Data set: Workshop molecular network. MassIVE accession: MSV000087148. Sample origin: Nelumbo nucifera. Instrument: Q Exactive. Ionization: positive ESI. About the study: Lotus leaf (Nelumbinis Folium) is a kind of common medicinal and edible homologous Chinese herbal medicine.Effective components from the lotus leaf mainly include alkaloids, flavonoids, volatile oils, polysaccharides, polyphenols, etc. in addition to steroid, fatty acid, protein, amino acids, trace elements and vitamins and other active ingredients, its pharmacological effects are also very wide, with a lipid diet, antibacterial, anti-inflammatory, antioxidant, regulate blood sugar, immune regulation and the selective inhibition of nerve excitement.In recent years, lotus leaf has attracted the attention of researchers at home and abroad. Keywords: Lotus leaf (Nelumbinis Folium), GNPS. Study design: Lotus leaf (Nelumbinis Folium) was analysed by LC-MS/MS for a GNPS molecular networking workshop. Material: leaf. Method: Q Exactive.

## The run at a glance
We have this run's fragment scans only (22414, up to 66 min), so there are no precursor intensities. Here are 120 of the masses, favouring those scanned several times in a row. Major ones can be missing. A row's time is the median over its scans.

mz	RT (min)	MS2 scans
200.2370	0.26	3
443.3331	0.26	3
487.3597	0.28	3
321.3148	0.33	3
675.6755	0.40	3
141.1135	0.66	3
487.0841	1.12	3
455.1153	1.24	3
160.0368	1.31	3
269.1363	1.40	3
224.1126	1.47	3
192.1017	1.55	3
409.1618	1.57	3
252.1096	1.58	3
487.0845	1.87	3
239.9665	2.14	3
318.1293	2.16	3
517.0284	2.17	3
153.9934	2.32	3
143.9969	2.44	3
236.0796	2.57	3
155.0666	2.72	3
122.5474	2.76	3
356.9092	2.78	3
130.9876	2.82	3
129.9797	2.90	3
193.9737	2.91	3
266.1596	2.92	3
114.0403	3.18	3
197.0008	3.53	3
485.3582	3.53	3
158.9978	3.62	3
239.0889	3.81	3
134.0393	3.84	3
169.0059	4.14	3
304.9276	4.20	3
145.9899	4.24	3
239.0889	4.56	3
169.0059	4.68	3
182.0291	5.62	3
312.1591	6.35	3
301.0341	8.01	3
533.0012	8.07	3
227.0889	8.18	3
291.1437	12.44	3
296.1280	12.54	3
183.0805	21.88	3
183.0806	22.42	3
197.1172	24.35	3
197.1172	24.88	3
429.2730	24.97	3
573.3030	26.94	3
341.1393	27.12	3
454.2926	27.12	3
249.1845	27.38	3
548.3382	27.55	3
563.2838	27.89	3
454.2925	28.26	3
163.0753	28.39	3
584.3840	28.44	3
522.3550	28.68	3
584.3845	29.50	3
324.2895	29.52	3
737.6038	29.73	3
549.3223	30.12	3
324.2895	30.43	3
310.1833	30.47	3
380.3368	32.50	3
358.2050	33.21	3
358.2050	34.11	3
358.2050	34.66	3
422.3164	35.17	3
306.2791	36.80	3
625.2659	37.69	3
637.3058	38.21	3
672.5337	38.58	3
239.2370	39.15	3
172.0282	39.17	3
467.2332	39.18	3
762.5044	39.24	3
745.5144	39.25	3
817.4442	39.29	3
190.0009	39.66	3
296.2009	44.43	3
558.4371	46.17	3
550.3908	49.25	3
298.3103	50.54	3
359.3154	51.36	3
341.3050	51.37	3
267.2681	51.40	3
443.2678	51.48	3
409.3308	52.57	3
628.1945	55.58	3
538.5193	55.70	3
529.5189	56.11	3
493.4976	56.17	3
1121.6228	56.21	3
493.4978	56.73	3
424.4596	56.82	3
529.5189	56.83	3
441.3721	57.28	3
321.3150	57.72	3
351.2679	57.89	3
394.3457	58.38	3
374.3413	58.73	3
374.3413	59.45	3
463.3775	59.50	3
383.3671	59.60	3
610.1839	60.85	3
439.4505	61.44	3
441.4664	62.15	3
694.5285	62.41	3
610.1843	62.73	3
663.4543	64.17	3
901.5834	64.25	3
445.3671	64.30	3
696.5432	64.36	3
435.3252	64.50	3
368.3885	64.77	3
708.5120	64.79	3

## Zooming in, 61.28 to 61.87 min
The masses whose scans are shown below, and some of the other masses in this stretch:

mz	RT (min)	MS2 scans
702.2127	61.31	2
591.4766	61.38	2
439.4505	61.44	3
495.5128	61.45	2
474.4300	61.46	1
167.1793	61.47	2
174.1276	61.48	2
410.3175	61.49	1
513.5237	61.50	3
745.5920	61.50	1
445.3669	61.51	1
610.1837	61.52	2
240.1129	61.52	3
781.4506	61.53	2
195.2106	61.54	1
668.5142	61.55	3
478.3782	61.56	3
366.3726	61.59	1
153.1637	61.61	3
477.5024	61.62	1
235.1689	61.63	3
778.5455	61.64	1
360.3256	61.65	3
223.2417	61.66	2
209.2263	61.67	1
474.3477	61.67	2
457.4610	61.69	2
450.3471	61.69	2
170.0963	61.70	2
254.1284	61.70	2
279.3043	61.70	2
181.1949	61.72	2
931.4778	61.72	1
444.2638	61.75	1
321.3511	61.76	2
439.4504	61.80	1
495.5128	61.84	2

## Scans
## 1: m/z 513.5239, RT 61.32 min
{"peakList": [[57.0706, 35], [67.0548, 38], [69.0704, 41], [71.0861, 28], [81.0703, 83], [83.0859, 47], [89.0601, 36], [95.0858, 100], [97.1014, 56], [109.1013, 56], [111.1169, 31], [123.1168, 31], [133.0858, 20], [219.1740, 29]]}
Likely formula C33H68O3 ([M+H]+, ion C33H69O3+). Class: Fatty Acyls.
Peak assignments: 123.1168 C9H15+ | 111.1169 C8H15+ | 109.1013 C8H13+ | 97.1014 C7H13+ | 95.0858 C7H11+ | 83.0859 C6H11+ | 81.0703 C6H9+ | 71.0861 C5H11+ | 69.0704 C5H9+ | 67.0548 C5H7+ | 57.0706 C4H9+

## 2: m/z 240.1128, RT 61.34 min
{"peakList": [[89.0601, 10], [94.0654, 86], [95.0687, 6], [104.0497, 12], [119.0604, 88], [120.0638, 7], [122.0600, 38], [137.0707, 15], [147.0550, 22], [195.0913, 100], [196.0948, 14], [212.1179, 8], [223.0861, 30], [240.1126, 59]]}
Likely formula C14H13N3O ([M+H]+, ion C14H14N3O+).
Peak assignments: 240.1126 precursor | 223.0861 C14H11N2O+ (loss of NH3) | 212.1179 C13H14N3+ (loss of CO) | 195.0913 C13H11N2+ (loss of CH3NO) | 147.0550 C8H7N2O+ (loss of C6H7N) | 137.0707 C7H9N2O+ | 122.0600 C7H8NO+ | 119.0604 C7H7N2+ | 104.0497 C7H6N+ | 94.0654 C6H8N+

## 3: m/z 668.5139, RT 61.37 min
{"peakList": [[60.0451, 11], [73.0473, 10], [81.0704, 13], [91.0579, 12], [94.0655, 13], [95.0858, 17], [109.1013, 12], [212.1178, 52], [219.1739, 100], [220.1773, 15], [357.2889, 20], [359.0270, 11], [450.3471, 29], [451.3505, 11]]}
Low-mass fragments fit 109.1013 C8H13+, 95.0858 C7H11+, 94.0655 C6H8N+, 81.0704 C6H9+. No formula scored well. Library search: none.

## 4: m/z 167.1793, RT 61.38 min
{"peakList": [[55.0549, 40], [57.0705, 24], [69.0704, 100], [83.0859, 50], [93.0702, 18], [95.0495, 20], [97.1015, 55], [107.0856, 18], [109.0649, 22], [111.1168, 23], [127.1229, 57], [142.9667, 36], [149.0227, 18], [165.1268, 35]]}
Ion formula C12H23+; adduct and structure open.
Peak assignments: 111.1168 C8H15+ (loss of C4H8) | 97.1015 C7H13+ (loss of C5H10) | 83.0859 C6H11+ (loss of C6H12) | 69.0704 C5H9+ (loss of C7H14) | 57.0705 C4H9+ | 55.0549 C4H7+

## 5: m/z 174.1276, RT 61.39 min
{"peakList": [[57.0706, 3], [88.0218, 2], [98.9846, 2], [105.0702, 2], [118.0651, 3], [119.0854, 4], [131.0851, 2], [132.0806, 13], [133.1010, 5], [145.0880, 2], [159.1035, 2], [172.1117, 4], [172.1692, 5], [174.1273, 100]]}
Ion formula C12H16N+; adduct and structure open.
Peak assignments: 174.1273 precursor | 159.1035 C11H13N+• | 145.0880 C10H11N+• | 133.1010 C10H13+ (loss of C2H3N) | 132.0806 C9H10N+ (loss of C3H6) | 131.0851 C10H11+ (loss of C2H5N) | 119.0854 C9H11+ (loss of C3H5N) | 118.0651 C8H8N+ (loss of C4H8) | 105.0702 C8H9+ (loss of C4H7N) | 57.0706 C4H9+

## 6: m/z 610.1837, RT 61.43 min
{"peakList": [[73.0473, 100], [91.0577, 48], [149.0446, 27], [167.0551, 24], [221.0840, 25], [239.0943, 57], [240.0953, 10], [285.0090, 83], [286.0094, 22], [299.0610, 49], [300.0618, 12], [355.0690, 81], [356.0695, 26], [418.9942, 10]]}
Likely siloxane background ion.

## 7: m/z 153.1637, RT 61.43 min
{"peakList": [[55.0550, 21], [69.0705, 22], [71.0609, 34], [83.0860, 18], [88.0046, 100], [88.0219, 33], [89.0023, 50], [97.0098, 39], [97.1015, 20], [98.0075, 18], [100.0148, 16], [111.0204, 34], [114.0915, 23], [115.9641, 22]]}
Tentative composition C11H21+. Some main peaks are unassigned, so the spectrum may be mixed.

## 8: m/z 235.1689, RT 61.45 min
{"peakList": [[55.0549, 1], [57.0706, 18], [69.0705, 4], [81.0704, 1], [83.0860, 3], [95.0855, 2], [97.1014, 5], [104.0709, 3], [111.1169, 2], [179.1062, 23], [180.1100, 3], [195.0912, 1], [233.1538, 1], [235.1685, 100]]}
Likely formula C15H22O2 ([M+H]+, ion C15H23O2+).
Peak assignments: 235.1685 precursor | 179.1062 C11H15O2+ (loss of C4H8) | 111.1169 C8H15+ | 97.1014 C7H13+ | 95.0855 C7H11+ | 83.0860 C6H11+ | 81.0704 C6H9+ | 69.0705 C5H9+ | 57.0706 C4H9+ | 55.0549 C4H7+

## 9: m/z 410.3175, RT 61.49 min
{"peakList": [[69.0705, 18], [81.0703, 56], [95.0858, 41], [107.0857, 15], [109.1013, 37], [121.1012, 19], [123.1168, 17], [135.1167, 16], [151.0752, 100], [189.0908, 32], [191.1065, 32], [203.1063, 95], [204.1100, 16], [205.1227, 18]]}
Level 4: C28H42O2+.
Peak assignments: 205.1227 C13H17O2+ | 203.1063 C13H15O2+ | 191.1065 C12H15O2+ | 189.0908 C12H13O2+ | 151.0752 C9H11O2+ | 135.1167 C10H15+ | 123.1168 C9H15+ | 121.1012 C9H13+ | 109.1013 C8H13+ | 107.0857 C8H11+ | 95.0858 C7H11+ | 81.0703 C6H9+ | 69.0705 C5H9+

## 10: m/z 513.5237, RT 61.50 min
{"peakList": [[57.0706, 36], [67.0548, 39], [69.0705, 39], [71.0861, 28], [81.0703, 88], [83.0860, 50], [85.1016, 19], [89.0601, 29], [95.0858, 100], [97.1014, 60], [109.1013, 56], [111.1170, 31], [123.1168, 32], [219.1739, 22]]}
Likely formula C33H68O3 ([M+H]+, ion C33H69O3+).
Peak assignments: 123.1168 C9H15+ | 111.1170 C8H15+ | 109.1013 C8H13+ | 97.1014 C7H13+ | 95.0858 C7H11+ | 85.1016 C6H13+ | 83.0860 C6H11+ | 81.0703 C6H9+ | 71.0861 C5H11+ | 69.0705 C5H9+ | 67.0548 C5H7+ | 57.0706 C4H9+

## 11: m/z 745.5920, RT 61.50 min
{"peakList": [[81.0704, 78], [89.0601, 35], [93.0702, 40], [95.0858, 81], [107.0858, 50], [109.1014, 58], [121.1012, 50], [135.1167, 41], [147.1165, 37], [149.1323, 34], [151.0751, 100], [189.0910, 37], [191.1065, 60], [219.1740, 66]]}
Low-mass fragments fit 149.1323 C11H17+, 147.1165 C11H15+, 135.1167 C10H15+, 121.1012 C9H13+, 109.1014 C8H13+, 107.0858 C8H11+, 95.0858 C7H11+, 93.0702 C7H9+, 89.0601 C4H9O2+, 81.0704 C6H9+. Tentative formulas, best first: C41H81N2O9+ 0.09. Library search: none.

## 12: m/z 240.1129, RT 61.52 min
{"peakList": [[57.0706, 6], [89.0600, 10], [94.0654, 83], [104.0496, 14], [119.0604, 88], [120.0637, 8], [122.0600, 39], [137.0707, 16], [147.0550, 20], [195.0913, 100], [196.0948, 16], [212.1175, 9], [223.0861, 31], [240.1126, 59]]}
Likely formula C14H13N3O ([M+H]+, ion C14H14N3O+).
Peak assignments: 240.1126 precursor | 223.0861 C14H11N2O+ (loss of NH3) | 212.1175 C13H14N3+ (loss of CO) | 195.0913 C13H11N2+ (loss of CH3NO) | 147.0550 C8H7N2O+ (loss of C6H7N) | 137.0707 C7H9N2O+ | 122.0600 C7H8NO+ | 119.0604 C7H7N2+ | 104.0496 C7H6N+ | 94.0654 C6H8N+ | 57.0706 C4H9+

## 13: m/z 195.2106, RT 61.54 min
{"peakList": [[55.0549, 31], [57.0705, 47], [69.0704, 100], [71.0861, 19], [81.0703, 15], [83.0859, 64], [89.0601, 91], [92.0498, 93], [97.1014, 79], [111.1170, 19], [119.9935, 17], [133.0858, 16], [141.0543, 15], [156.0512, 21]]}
Ion formula C14H27+; adduct and structure open.
Peak assignments: 111.1170 C8H15+ (loss of C6H12) | 97.1014 C7H13+ (loss of C7H14) | 83.0859 C6H11+ | 81.0703 C6H9+ | 71.0861 C5H11+ | 69.0704 C5H9+ | 57.0705 C4H9+ | 55.0549 C4H7+

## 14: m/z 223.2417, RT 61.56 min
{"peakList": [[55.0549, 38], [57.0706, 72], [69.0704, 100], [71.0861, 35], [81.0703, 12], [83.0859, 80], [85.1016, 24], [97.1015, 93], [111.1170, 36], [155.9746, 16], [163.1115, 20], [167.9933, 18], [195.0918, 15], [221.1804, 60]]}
Ion formula C16H31+; adduct and structure open.
Peak assignments: 111.1170 C8H15+ | 97.1015 C7H13+ | 85.1016 C6H13+ | 83.0859 C6H11+ | 81.0703 C6H9+ | 71.0861 C5H11+ | 69.0704 C5H9+ | 57.0706 C4H9+ | 55.0549 C4H7+

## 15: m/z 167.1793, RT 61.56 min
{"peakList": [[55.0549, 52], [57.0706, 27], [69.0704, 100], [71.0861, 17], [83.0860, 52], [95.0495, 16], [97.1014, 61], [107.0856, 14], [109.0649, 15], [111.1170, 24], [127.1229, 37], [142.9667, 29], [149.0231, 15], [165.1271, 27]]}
Ion formula C12H23+; adduct and structure open.
Peak assignments: 111.1170 C8H15+ (loss of C4H8) | 97.1014 C7H13+ (loss of C5H10) | 83.0860 C6H11+ (loss of C6H12) | 71.0861 C5H11+ (loss of C7H12) | 69.0704 C5H9+ (loss of C7H14) | 57.0706 C4H9+ | 55.0549 C4H7+

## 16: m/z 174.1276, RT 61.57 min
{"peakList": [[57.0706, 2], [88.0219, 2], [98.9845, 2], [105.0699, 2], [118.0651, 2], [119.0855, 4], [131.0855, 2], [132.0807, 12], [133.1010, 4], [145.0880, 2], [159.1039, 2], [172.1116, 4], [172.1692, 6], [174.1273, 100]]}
Ion formula C12H16N+; adduct and structure open.
Peak assignments: 174.1273 precursor | 159.1039 C11H13N+• | 145.0880 C10H11N+• | 133.1010 C10H13+ (loss of C2H3N) | 132.0807 C9H10N+ (loss of C3H6) | 131.0855 C10H11+ (loss of C2H5N) | 119.0855 C9H11+ (loss of C3H5N) | 118.0651 C8H8N+ (loss of C4H8) | 105.0699 C8H9+ (loss of C4H7N) | 57.0706 C4H9+

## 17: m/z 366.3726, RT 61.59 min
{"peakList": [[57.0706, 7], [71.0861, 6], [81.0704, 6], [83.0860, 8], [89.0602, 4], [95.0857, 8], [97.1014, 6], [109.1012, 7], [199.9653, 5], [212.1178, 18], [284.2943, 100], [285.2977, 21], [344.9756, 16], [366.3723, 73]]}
Tentative composition C24H48NO+.
Peak assignments: 366.3723 precursor | 284.2943 C18H38NO+ (loss of C6H10) | 109.1012 C8H13+ | 97.1014 C7H13+ | 95.0857 C7H11+ | 83.0860 C6H11+ | 81.0704 C6H9+ | 71.0861 C5H11+ | 57.0706 C4H9+

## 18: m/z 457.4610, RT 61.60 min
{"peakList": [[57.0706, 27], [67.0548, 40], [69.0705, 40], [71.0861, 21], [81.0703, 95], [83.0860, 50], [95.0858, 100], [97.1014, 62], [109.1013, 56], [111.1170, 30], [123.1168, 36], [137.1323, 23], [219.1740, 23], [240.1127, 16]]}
Likely formula C29H60O3 ([M+H]+, ion C29H61O3+).
Peak assignments: 137.1323 C10H17+ | 123.1168 C9H15+ | 111.1170 C8H15+ | 109.1013 C8H13+ | 97.1014 C7H13+ | 95.0858 C7H11+ | 83.0860 C6H11+ | 81.0703 C6H9+ | 71.0861 C5H11+ | 69.0705 C5H9+ | 67.0548 C5H7+ | 57.0706 C4H9+

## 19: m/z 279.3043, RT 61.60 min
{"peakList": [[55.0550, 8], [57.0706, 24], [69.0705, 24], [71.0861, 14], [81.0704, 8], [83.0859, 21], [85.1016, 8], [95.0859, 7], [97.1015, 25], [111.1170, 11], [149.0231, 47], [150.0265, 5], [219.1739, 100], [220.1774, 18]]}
Ion formula C20H39+; adduct and structure open. Some main peaks are unassigned, so the spectrum may be mixed.

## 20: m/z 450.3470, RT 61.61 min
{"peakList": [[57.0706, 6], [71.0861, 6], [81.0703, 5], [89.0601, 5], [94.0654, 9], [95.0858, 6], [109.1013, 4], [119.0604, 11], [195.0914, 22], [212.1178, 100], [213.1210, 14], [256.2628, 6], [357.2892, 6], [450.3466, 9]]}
Likely formula C29H43N3O ([M+H]+, ion C29H44N3O+).
Candidates for C29H43N3O [M+H]+, with the chance of each: CCCCCCCCCCCCCCCC(=O)NC(=Nc1ccccc1)Nc1ccccc1 (in silico) 0.22 | something else 0.78
Peak assignments: 450.3466 precursor | 212.1178 C13H14N3+ | 195.0914 C13H11N2+ | 119.0604 C7H7N2+ | 109.1013 C8H13+ | 95.0858 C7H11+ | 94.0654 C6H8N+ | 81.0703 C6H9+ | 71.0861 C5H11+ | 57.0706 C4H9+

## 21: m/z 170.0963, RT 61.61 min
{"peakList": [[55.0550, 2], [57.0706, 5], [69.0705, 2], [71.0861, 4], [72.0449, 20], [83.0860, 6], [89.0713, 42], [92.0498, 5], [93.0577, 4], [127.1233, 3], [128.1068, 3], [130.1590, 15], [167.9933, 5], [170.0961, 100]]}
Ion formula C12H12N+; adduct and structure open.

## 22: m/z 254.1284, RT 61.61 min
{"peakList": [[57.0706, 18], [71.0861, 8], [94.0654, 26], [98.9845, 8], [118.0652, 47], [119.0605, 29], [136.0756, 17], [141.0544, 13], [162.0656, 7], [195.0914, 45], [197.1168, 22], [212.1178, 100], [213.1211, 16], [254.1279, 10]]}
Likely formula C15H15N3O ([M+H]+, ion C15H16N3O+).
Candidates for C15H15N3O [M+H]+, with the chance of each: N-(N,N'-diphenylcarbamimidoyl)acetamide, CC(=O)NC(=Nc1ccccc1)Nc1ccccc1 0.14 | CC(=O)N(C(N)=Nc1ccccc1)c1ccccc1 (in silico) 0.04 | something else 0.82
Peak assignments: 254.1279 precursor | 212.1178 C13H14N3+ (loss of C2H2O) | 195.0914 C13H11N2+ (loss of C2H5NO) | 162.0656 C8H8N3O+ (loss of C7H8) | 136.0756 C8H10NO+ | 119.0605 C7H7N2+ | 118.0652 C8H8N+ | 94.0654 C6H8N+ | 71.0861 C5H11+ | 57.0706 C4H9+

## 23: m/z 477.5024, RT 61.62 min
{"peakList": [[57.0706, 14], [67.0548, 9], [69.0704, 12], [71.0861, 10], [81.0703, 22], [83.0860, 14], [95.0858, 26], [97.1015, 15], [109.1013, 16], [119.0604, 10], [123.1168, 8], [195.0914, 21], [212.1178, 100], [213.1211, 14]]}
Low-mass fragments fit 123.1168 C9H15+, 119.0604 C7H7N2+, 109.1013 C8H13+, 97.1015 C7H13+, 95.0858 C7H11+, 83.0860 C6H11+, 81.0703 C6H9+, 71.0861 C5H11+. No formula scored well. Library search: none.

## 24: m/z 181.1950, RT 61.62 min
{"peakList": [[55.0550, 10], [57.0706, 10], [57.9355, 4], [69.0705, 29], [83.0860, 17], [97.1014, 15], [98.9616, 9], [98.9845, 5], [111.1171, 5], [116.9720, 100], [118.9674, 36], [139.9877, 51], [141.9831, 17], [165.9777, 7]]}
Tentative composition C13H25+. Some main peaks are unassigned, so the spectrum may be mixed.

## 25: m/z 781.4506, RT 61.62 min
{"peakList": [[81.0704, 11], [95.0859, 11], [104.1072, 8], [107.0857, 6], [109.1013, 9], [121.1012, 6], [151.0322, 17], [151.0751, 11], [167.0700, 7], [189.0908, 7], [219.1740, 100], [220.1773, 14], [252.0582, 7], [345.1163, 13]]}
Low-mass fragments fit 121.1012 C9H13+, 109.1013 C8H13+, 107.0857 C8H11+, 104.1072 C5H14NO+, 95.0859 C7H11+, 81.0704 C6H9+. No formula scored well. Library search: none.

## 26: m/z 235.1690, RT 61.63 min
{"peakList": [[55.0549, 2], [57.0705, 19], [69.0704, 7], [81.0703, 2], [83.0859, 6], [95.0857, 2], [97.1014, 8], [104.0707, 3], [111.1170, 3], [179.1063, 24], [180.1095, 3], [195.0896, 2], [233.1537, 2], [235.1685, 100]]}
Likely formula C15H22O2 ([M+H]+, ion C15H23O2+).
Candidates for C15H22O2 [M+H]+, with the chance of each: 3,5-Di-tert-butylsalicylaldehyde, CC(C)(C)c1cc(C=O)c(O)c(C(C)(C)C)c1 0.31 | 3,5-Ditert-butyl-4-hydroxybenzaldehyde, CC(C)(C)c1cc(C=O)cc(C(C)(C)C)c1O 0.23 | something else 0.46
Peak assignments: 235.1685 precursor | 179.1063 C11H15O2+ (loss of C4H8) | 111.1170 C8H15+ | 97.1014 C7H13+ | 95.0857 C7H11+ | 83.0859 C6H11+ | 81.0703 C6H9+ | 69.0704 C5H9+ | 57.0705 C4H9+ | 55.0549 C4H7+

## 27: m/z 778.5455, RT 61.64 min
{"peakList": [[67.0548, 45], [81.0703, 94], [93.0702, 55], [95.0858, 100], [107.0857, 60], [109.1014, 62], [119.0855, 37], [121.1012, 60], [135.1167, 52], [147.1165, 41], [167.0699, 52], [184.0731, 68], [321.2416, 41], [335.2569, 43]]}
Low-mass fragments fit 147.1165 C11H15+, 135.1167 C10H15+, 121.1012 C9H13+, 119.0855 C9H11+, 109.1014 C8H13+, 107.0857 C8H11+, 95.0858 C7H11+, 93.0702 C7H9+, 81.0703 C6H9+. No formula scored well. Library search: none.

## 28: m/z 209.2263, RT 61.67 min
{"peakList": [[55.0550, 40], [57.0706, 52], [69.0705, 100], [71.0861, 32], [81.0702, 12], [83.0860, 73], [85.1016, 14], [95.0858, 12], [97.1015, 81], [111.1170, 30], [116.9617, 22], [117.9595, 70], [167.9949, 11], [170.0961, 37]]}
Tentative composition C15H29+.
Peak assignments: 111.1170 C8H15+ (loss of C7H14) | 97.1015 C7H13+ | 95.0858 C7H11+ | 85.1016 C6H13+ | 83.0860 C6H11+ | 81.0702 C6H9+ | 71.0861 C5H11+ | 69.0705 C5H9+ | 57.0706 C4H9+ | 55.0550 C4H7+

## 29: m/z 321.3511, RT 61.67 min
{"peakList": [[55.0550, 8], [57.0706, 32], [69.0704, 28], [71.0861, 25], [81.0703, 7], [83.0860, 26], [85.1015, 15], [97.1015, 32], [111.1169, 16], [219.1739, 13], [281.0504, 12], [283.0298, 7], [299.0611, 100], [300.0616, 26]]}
Low-mass fragments fit 111.1169 C8H15+, 97.1015 C7H13+, 85.1015 C6H13+, 83.0860 C6H11+, 81.0703 C6H9+, 71.0861 C5H11+. No formula scored well. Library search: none.

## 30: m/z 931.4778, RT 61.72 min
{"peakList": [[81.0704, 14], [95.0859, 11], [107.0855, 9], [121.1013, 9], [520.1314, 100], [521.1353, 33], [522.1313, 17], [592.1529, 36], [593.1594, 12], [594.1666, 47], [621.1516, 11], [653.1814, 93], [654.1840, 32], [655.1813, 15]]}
Low-mass fragments fit 121.1013 C9H13+, 107.0855 C8H11+, 95.0859 C7H11+, 81.0704 C6H9+. No formula scored well. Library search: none.

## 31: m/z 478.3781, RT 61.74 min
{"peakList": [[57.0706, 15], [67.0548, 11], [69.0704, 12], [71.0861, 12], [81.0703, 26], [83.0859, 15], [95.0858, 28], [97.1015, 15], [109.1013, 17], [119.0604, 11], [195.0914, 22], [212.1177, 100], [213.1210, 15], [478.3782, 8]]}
Likely formula C31H47N3O ([M+H]+, ion C31H48N3O+).
Candidates for C31H47N3O [M+H]+, with the chance of each: CCCCCCCCCCCCCCCCCC(=O)NC(=Nc1ccccc1)Nc1ccccc1 (in silico) 0.20 | something else 0.80
Peak assignments: 478.3782 precursor | 212.1177 C13H14N3+ | 195.0914 C13H11N2+ | 119.0604 C7H7N2+ | 109.1013 C8H13+ | 97.1015 C7H13+ | 95.0858 C7H11+ | 83.0859 C6H11+ | 81.0703 C6H9+ | 71.0861 C5H11+ | 69.0704 C5H9+ | 67.0548 C5H7+ | 57.0706 C4H9+

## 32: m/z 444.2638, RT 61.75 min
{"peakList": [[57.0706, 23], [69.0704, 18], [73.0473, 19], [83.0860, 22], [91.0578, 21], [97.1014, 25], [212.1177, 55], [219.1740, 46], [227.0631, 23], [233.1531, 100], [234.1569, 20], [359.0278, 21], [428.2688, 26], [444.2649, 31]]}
Low-mass fragments fit 97.1014 C7H13+, 83.0860 C6H11+. No formula scored well. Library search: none.

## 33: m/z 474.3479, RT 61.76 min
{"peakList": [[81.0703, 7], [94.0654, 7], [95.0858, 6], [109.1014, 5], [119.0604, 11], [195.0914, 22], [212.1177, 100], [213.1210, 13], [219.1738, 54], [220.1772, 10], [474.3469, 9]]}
Low-mass fragments fit 119.0604 C7H7N2+, 95.0858 C7H11+, 94.0654 C6H8N+, 81.0703 C6H9+. No formula scored well. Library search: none.

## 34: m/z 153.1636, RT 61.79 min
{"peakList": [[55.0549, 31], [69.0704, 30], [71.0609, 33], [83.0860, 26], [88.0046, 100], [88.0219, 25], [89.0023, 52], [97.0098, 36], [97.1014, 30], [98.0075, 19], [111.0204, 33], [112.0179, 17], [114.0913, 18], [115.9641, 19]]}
Tentative composition C11H21+. Some main peaks are unassigned, so the spectrum may be mixed.

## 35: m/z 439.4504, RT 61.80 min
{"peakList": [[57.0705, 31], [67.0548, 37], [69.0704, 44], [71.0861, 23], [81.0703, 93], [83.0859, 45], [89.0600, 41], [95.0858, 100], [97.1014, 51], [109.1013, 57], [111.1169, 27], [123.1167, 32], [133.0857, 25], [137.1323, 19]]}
Likely formula C29H58O2 ([M+H]+, ion C29H59O2+).
Peak assignments: 137.1323 C10H17+ | 123.1167 C9H15+ | 111.1169 C8H15+ | 109.1013 C8H13+ | 97.1014 C7H13+ | 95.0858 C7H11+ | 83.0859 C6H11+ | 81.0703 C6H9+ | 71.0861 C5H11+ | 69.0704 C5H9+ | 67.0548 C5H7+ | 57.0705 C4H9+

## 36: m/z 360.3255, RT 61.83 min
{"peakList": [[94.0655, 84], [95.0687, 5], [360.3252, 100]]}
Likely formula C24H41NO ([M+H]+, ion C24H42NO+).
Candidates for C24H41NO [M+H]+, with the chance of each: N-phenyloctadecanamide, CCCCCCCCCCCCCCCCCC(=O)Nc1ccccc1 0.23 | something else 0.77
Peak assignments: 360.3252 precursor | 94.0655 C6H8N+

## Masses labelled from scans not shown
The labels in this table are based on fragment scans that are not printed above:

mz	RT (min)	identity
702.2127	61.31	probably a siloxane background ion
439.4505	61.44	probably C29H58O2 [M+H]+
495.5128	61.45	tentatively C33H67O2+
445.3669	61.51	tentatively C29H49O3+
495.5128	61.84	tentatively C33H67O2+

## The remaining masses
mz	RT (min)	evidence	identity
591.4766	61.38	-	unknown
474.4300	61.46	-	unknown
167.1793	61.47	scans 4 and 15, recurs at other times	C12H23+ (perhaps background, or a peak's tail)
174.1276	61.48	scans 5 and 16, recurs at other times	C12H16N+ (perhaps background, or a peak's tail)
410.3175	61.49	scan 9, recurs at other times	C28H42O2+ (perhaps background, or a peak's tail)
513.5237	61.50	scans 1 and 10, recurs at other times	probably C33H68O3 [M+H]+ (perhaps background, or a peak's tail)
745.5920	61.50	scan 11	unknown
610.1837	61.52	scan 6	probably a siloxane background ion
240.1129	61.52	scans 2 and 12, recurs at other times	probably C14H13N3O [M+H]+ (perhaps background, or a peak's tail)
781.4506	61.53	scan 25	unknown
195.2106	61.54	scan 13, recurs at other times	C14H27+ (perhaps background, or a peak's tail)
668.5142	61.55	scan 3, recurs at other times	unknown (perhaps background, or a peak's tail)
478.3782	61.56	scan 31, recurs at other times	probably C31H47N3O [M+H]+ (perhaps background, or a peak's tail)
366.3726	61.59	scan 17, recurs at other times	tentatively C24H48NO+ (perhaps background, or a peak's tail)
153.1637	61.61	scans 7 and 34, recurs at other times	tentatively C11H21+ (the spectrum may be mixed) (perhaps background, or a peak's tail)
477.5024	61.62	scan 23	unknown
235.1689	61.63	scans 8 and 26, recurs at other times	probably C15H22O2 [M+H]+ (perhaps background, or a peak's tail)
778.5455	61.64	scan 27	unknown
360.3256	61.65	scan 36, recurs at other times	probably C24H41NO [M+H]+ (perhaps background, or a peak's tail)
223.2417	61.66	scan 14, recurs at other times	C16H31+ (perhaps background, or a peak's tail)
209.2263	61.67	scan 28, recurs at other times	tentatively C15H29+ (perhaps background, or a peak's tail)
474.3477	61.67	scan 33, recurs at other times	unknown (perhaps background, or a peak's tail)
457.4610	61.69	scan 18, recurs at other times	probably C29H60O3 [M+H]+ (perhaps background, or a peak's tail)
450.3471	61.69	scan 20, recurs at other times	probably C29H43N3O [M+H]+ (perhaps background, or a peak's tail)
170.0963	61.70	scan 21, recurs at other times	probably C12H12N+ (perhaps background, or a peak's tail)
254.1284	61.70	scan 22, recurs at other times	probably C15H15N3O [M+H]+ (perhaps background, or a peak's tail)
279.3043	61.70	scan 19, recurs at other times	probably C20H39+ (the spectrum may be mixed) (perhaps background, or a peak's tail)
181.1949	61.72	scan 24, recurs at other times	tentatively C13H25+ (the spectrum may be mixed) (perhaps background, or a peak's tail)
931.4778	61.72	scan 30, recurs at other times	unknown (perhaps background, or a peak's tail)
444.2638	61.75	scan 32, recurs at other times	unknown (perhaps background, or a peak's tail)
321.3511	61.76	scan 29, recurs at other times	unknown (perhaps background, or a peak's tail)
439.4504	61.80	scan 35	probably C29H58O2 [M+H]+